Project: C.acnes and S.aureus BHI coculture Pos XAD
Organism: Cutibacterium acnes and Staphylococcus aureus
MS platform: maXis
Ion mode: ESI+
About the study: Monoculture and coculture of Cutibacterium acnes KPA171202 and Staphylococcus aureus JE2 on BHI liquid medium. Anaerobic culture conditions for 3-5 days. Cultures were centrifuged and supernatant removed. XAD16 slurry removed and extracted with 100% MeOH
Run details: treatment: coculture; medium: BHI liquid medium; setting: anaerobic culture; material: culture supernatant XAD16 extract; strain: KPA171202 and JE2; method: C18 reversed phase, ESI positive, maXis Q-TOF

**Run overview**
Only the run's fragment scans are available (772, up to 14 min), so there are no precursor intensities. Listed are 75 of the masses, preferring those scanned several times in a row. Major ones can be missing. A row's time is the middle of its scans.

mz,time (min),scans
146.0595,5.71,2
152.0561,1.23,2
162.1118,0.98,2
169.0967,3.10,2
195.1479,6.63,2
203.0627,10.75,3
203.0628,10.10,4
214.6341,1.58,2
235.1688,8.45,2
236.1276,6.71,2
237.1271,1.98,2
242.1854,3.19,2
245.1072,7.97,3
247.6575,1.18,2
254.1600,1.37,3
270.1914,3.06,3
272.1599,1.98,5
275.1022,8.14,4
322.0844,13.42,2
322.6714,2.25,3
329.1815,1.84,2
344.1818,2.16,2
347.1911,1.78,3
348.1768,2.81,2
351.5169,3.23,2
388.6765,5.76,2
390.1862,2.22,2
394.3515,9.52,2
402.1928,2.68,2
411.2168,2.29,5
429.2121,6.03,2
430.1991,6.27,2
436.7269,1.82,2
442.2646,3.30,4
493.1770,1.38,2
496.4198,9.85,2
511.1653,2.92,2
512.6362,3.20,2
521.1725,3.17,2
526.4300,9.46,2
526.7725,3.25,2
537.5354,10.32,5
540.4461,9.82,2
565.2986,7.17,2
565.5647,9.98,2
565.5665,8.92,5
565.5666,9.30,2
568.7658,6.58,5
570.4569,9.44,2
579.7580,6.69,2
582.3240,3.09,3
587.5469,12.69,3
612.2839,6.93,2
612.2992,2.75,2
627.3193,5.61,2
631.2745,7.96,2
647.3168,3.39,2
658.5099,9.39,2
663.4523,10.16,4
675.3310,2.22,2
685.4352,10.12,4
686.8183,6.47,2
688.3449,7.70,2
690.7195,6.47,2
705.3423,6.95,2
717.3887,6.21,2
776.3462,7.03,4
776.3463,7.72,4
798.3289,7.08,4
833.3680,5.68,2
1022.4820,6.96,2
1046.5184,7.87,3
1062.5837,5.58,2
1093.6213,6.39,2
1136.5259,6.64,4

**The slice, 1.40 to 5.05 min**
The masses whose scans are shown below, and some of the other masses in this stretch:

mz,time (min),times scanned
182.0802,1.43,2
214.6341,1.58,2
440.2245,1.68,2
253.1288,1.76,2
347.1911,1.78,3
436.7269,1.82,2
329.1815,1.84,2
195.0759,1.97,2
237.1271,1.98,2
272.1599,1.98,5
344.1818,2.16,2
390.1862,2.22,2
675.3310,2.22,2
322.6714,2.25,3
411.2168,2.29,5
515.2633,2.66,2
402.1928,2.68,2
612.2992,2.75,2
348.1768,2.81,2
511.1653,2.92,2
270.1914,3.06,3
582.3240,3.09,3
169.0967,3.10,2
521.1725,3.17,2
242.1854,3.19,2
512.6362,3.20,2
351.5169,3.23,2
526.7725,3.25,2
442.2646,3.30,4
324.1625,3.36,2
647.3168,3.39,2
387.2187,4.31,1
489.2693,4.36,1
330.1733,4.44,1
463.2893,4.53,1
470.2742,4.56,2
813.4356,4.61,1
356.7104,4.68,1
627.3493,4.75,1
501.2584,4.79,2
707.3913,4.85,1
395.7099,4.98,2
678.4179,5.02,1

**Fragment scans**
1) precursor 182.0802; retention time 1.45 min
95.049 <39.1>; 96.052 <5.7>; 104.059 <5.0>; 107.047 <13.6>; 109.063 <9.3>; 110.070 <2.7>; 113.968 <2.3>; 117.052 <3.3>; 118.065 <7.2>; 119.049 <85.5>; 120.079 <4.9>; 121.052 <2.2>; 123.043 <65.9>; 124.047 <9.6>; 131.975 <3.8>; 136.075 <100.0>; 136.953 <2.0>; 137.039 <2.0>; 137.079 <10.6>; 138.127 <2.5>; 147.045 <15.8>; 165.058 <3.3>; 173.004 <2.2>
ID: Best structure, with high confidence: Tyrosine, NC(Cc1ccc(O)cc1)C(=O)O (C9H11NO3, [M+H]+). (p = 0.95).
Peak formulas, by exact mass: 136.075: C8H10NO+ tyrosine immonium; 123.043: C7H7O2+ (C2H5NO lost); 119.049: C8H7O+ (CH5NO2 lost); 118.065: C8H8N+ (CH2O2 + H2O lost); 95.049: C6H7O+ (piece *c1ccc(O)cc1)
Possible structures for C9H11NO3 [M+H]+ (probability): Tyrosine, NC(Cc1ccc(O)cc1)C(=O)O (0.95); other (0.05)

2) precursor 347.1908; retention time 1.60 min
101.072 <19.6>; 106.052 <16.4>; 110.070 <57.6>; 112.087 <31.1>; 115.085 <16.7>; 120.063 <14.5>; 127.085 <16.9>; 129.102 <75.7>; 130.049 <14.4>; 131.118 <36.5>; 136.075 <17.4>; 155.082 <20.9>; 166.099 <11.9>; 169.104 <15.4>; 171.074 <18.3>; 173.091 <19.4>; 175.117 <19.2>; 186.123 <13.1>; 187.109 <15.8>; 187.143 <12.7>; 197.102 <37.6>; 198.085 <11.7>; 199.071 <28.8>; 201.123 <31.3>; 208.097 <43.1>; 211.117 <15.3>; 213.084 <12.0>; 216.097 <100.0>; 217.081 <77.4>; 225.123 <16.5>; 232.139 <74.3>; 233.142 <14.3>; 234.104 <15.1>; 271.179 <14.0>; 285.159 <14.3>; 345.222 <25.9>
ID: Likely formula C14H26N4O6 ([M+H]+, ion C14H27N4O6+). (p = 0.95).
Peak formulas, by exact mass: 225.123: C11H17N2O3+; 217.081: C8H13N2O5+; 216.097: C8H14N3O4+; 208.097: C11H14NO3+; 201.123: C9H17N2O3+; 199.071: C8H11N2O4+; 198.085: C8H12N3O3+; 187.143: C9H19N2O2+; 187.109: C11H13N3+•; 186.123: C8H16N3O2+; 175.117: C6H15N4O2+; 173.091: C7H13N2O3+; 166.099: C10H14O2+•; 136.075: C8H10NO+; 131.118: C6H15N2O+; 130.049: C5H8NO3+; 129.102: C6H13N2O+; 127.085: C6H11N2O+; 115.085: C5H11N2O+; 110.070: C5H8N3+; 106.052: C6H6N2+•

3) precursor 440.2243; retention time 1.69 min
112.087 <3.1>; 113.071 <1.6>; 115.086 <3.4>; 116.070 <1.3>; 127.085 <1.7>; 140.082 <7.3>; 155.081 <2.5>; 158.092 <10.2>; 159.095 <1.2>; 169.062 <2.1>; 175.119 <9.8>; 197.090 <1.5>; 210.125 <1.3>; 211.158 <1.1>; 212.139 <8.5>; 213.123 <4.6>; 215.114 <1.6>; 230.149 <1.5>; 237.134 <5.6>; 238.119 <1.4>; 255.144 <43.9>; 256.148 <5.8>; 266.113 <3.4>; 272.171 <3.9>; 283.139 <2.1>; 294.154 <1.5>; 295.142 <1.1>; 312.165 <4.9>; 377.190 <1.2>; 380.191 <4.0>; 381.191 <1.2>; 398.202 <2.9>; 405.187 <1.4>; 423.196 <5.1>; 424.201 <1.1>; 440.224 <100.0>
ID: Likely formula C18H29N7O6 ([M+H]+, ion C18H30N7O6+). (p = 0.99).
Peak formulas, by exact mass: 440.224: precursor; 423.196: C18H27N6O6+ (NH3 lost); 398.202: C17H28N5O6+ (CH2N2 lost); 380.191: C17H26N5O5+ (CH4N2O lost); 312.165: C13H22N5O4+; 283.139: C12H19N4O4+; 272.171: C11H22N5O3+; 266.113: C12H16N3O4+; 255.144: C11H19N4O3+; 237.134: C11H17N4O2+; 213.123: C10H17N2O3+; 212.139: C10H18N3O2+; 175.119: C6H15N4O2+; 158.092: C6H12N3O2+; 155.081: C7H11N2O2+; 140.082: C6H10N3O+; 115.086: C5H11N2O+; 112.087: C5H10N3+
Possible structures for C18H29N7O6 [M+H]+ (probability): N=C(N)NCCCC(NC(=O)C1CCCN1C(=O)CNC(=O)C1CCC(=O)N1)C(=O)O (in silico) (0.16); other (0.84)

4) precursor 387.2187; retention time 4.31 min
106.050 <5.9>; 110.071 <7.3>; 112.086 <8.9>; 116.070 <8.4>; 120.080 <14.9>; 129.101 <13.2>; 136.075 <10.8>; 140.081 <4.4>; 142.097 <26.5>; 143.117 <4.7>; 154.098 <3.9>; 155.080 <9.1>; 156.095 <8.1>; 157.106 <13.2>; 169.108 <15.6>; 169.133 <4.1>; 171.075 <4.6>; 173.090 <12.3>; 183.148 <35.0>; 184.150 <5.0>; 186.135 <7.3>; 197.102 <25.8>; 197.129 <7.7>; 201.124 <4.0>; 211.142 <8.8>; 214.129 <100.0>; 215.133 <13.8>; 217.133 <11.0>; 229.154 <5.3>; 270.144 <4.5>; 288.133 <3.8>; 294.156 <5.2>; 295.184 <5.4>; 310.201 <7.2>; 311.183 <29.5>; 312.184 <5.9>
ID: Low-mass fragments fit 120.080 C8H10N+, 116.070 C5H10NO2+, 112.086 C5H10N3+, 106.050 C3H8NO3+.

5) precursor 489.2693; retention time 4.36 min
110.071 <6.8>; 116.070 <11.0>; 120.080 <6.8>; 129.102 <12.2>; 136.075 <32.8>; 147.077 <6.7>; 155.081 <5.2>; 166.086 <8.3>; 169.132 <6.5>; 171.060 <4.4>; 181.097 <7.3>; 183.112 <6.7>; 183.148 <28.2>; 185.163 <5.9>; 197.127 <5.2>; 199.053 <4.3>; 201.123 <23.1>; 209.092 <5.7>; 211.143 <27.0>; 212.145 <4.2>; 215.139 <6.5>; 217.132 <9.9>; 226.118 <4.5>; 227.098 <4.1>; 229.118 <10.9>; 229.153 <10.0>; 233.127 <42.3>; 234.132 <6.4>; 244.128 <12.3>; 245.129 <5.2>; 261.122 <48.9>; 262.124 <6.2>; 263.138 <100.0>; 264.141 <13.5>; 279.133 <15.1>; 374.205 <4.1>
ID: Tentatively CC(C)CC(N)C(=O)N1CCCC1C(=O)NC(Cc1ccc(O)cc1)C(=O)N1CCCC1C(=O)O or a related isomer (C25H36N4O6, [M+H]+). (p = 0.52). Class: Polypeptides.
Peak formulas, by exact mass: 374.205: C20H28N3O4+; 279.133: C14H19N2O4+; 263.138: C14H19N2O3+; 261.122: C14H17N2O3+; 245.129: C14H17N2O2+; 244.128: C10H18N3O4+; 233.127: C13H17N2O2+; 229.153: C11H21N2O3+; 229.118: C10H17N2O4+; 227.098: C5H15N4O6+; 226.118: C10H16N3O3+; 217.132: C13H17N2O+; 215.139: C10H19N2O3+; 211.143: C11H19N2O2+; 209.092: C10H13N2O3+; 201.123: C9H17N2O3+; 197.127: C10H17N2O2+; 185.163: C10H21N2O+; 183.148: C10H19N2O+; 183.112: C9H15N2O2+; 181.097: C9H13N2O2+; 171.060: C3H11N2O6+; 169.132: C9H17N2O+; 166.086: C9H12NO2+; 155.081: C7H11N2O2+; 147.077: C5H11N2O3+; 136.075: C8H10NO+; 129.102: C6H13N2O+; 120.080: C8H10N+; 116.070: C5H10NO2+; 110.071: C5H8N3+
Possible structures for C25H36N4O6 [M+H]+ (probability): CC(C)CC(N)C(=O)N1CCCC1C(=O)NC(Cc1ccc(O)cc1)C(=O)N1CCCC1C(=O)O (0.20); CCC(C)C(N)C(=O)N1CCCC1C(=O)NC(Cc1ccc(O)cc1)C(=O)N1CCCC1C(=O)O (in silico) (0.04); other (0.76)

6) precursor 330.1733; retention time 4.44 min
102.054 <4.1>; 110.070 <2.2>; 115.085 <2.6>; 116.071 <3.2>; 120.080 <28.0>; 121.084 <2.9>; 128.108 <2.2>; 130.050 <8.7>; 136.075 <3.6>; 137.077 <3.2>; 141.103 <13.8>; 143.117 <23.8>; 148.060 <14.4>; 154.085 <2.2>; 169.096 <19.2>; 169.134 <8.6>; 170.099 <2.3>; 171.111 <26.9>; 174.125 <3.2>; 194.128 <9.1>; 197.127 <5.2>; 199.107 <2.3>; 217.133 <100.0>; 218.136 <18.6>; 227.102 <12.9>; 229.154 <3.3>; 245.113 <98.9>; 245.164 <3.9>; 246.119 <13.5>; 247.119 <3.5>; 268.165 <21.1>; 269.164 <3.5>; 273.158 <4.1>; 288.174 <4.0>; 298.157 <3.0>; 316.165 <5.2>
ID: Low-mass fragments fit 130.050 C5H8NO3+, 120.080 C8H10N+. Possible markers: 120.080 (phenylalanine immonium).

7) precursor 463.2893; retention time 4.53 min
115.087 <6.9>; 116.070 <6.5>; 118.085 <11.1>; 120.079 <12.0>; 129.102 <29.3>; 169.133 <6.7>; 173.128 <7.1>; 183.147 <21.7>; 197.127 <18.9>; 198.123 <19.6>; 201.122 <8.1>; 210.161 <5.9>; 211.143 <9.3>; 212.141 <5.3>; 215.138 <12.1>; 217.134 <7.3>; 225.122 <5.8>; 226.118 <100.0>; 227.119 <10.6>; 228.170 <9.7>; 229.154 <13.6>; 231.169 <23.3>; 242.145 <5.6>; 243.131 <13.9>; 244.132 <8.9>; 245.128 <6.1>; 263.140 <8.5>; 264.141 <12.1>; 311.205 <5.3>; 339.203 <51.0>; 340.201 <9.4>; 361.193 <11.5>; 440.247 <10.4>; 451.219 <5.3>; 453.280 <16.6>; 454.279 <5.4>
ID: Low-mass fragments fit 169.133 C9H17N2O+, 120.079 C8H10N+, 116.070 C5H10NO2+, 115.087 C5H11N2O+.

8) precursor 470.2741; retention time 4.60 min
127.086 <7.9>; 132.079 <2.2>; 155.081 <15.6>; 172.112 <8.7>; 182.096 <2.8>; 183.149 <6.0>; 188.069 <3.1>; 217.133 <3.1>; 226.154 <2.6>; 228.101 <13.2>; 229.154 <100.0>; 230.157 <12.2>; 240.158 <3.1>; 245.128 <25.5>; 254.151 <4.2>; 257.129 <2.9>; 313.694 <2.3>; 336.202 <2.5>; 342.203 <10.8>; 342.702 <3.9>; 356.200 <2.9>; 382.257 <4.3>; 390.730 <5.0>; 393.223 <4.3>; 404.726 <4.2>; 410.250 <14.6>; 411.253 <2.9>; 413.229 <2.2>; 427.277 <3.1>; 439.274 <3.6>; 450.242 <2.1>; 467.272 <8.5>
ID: Neutral losses: C2H4O2 to 410.250. Low-mass fragments fit 172.112 C12H14N+, 127.086 C6H11N2O+.

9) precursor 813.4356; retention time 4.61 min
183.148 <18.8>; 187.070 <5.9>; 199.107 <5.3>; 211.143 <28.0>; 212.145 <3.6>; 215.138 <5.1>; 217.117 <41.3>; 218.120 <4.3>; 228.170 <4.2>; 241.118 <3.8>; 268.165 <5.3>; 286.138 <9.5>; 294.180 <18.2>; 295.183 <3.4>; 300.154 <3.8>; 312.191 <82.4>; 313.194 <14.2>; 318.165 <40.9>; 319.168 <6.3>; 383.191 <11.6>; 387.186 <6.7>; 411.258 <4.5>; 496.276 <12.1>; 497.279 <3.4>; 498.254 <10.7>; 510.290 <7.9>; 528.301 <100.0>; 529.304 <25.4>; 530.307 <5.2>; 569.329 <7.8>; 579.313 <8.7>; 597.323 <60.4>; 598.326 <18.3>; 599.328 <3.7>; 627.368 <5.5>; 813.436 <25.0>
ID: Likely formula C36H60N8O13 ([M+H]+, ion C36H61N8O13+). (p = 0.81).
Peak formulas, by exact mass: 813.436: precursor; 294.180: C15H24N3O3+; 268.165: C13H22N3O3+; 228.170: C11H22N3O2+; 215.138: C10H19N2O3+; 211.143: C11H19N2O2+; 199.107: C9H15N2O3+; 187.070: C7H11N2O4+; 183.148: C10H19N2O+

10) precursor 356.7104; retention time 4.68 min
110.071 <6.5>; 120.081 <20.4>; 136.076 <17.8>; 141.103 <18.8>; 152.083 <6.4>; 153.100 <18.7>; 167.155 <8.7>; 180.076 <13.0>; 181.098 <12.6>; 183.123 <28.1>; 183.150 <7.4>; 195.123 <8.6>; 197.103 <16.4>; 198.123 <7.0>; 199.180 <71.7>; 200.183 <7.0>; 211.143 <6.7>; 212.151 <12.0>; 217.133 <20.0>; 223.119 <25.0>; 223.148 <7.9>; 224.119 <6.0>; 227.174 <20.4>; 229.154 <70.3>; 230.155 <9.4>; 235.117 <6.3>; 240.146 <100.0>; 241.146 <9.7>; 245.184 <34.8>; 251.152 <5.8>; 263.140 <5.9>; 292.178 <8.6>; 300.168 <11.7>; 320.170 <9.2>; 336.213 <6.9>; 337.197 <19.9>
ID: Low-mass fragments fit 136.076 C8H10NO+, 120.081 C8H10N+. Possible markers: 136.076 (tyrosine immonium), 120.081 (phenylalanine immonium).

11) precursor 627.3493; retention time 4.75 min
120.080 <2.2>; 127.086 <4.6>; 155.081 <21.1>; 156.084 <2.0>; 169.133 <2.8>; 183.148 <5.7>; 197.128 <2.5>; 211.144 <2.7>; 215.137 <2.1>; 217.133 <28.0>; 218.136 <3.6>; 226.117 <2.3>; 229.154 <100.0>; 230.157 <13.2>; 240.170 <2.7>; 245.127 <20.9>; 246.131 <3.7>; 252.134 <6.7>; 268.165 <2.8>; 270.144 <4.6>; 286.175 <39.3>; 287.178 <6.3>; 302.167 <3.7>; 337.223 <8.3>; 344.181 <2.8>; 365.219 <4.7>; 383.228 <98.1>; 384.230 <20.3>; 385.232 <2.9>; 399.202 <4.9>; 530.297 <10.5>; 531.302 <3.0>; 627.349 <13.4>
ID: Likely Isoleucine, L-prolyl-phenylalanyl-prolylglycyl-prolyl-, CCC(C)C(NC(=O)C1CCCN1C(=O)CNC(=O)C1CCCN1C(=O)C(Cc1ccccc1)NC(=O)C1CCCN1)C(=O)O or a close isomer (C32H46N6O7, [M+H]+). (p = 0.71).
Peak formulas, by exact mass: 627.349: precursor; 530.297: C27H40N5O6+ (C5H7NO lost); 383.228: C18H31N4O5+; 286.175: C13H24N3O4+; 270.144: C12H20N3O4+; 252.134: C12H18N3O3+; 245.127: C14H17N2O2+; 229.154: C11H21N2O3+; 217.133: C13H17N2O+; 183.148: C10H19N2O+; 155.081: C7H11N2O2+; 127.086: C6H11N2O+

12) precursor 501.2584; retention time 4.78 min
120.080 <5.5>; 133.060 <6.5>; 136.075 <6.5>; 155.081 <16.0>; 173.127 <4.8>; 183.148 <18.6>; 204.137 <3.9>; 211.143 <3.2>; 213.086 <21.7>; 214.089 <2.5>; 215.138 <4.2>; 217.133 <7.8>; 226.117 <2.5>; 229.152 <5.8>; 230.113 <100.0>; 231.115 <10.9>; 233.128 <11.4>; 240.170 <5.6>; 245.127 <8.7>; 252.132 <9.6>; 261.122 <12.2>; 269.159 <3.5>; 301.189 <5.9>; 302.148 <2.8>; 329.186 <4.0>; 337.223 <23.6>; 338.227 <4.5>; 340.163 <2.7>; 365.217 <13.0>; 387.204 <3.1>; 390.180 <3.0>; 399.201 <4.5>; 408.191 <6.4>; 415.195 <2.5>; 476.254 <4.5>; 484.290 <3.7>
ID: Low-mass fragments fit 120.080 C8H10N+. Tentative formulas, best first: C27H37N2O7+, score 0.17.

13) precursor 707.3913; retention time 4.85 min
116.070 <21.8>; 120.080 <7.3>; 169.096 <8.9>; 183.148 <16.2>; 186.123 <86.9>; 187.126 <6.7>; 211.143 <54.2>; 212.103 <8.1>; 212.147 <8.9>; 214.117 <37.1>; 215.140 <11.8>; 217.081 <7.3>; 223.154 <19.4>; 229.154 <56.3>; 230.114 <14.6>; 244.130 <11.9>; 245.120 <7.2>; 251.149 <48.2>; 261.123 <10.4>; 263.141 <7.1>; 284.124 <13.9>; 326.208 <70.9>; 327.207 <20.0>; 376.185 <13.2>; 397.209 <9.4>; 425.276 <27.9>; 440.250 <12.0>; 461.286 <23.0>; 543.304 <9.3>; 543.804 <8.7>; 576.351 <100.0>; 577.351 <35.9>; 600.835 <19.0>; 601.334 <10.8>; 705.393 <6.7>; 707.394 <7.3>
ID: Low-mass fragments fit 120.080 C8H10N+, 116.070 C5H10NO2+.

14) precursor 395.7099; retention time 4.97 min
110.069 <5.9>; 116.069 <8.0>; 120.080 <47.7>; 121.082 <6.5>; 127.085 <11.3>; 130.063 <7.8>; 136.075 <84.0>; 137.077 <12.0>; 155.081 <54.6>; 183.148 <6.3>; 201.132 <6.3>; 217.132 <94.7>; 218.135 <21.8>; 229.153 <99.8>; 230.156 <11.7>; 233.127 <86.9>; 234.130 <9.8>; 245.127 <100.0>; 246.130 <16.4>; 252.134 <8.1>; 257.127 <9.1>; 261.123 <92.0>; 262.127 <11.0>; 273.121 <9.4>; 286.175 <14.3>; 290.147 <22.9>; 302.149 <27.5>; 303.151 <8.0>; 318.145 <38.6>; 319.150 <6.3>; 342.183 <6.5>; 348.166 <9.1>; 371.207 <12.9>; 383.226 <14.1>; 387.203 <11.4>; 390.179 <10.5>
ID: Low-mass fragments fit 120.080 C8H10N+, 116.069 C5H10NO2+. Possible markers: 120.080 (phenylalanine immonium).

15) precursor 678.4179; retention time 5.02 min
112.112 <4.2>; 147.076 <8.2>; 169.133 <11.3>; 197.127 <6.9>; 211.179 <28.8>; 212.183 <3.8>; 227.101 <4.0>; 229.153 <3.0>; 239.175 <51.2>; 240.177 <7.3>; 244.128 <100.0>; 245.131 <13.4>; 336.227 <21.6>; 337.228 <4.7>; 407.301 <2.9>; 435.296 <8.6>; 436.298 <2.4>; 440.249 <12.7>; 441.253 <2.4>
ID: Best ion formula, uncertain: C33H56N7O8+. (p = 0.56).
Peak formulas, by exact mass: 440.249: C20H34N5O6+; 336.227: C18H30N3O3+; 239.175: C13H23N2O2+; 211.179: C12H23N2O+; 197.127: C10H17N2O2+; 169.133: C9H17N2O+; 147.076: C5H11N2O3+; 112.112: C7H14N+

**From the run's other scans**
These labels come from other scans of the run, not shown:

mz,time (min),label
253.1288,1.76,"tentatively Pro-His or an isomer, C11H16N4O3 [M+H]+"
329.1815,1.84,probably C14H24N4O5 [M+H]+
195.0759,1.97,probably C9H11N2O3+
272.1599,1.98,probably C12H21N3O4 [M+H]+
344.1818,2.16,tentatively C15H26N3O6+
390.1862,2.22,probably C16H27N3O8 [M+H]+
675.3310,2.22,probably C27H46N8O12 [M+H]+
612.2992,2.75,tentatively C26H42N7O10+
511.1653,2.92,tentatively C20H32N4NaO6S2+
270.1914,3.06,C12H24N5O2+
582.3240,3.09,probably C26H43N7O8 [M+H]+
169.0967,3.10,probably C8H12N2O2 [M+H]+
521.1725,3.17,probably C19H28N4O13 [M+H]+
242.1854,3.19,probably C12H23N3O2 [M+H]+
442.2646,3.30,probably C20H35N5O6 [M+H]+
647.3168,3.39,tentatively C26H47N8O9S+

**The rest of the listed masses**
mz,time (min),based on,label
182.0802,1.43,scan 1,"Tyrosine, C9H11NO3 [M+H]+"
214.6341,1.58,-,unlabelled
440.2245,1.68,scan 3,probably C18H29N7O6 [M+H]+
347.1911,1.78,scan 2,probably C14H26N4O6 [M+H]+
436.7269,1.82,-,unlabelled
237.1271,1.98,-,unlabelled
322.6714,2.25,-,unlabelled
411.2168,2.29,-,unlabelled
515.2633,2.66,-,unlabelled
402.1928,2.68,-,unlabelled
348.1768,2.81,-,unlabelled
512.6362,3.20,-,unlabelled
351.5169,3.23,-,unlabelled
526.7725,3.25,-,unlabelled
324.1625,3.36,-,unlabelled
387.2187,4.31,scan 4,unlabelled
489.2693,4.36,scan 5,"tentatively CC(C)CC(N)C(=O)N1CCCC1C(=O)NC(Cc1ccc(O)cc1)C(=O)N1CCCC1C(=O)O or an isomer, C25H36N4O6 [M+H]+"
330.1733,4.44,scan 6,unlabelled
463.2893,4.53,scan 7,unlabelled
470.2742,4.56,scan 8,unlabelled
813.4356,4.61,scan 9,probably C36H60N8O13 [M+H]+
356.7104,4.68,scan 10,unlabelled
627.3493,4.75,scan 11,"likely Isoleucine, L-prolyl-phenylalanyl-prolylglycyl-prolyl- or an isomer, C32H46N6O7 [M+H]+"
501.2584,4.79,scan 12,unlabelled
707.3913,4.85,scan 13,unlabelled
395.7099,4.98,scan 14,unlabelled
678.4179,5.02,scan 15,tentatively C33H56N7O8+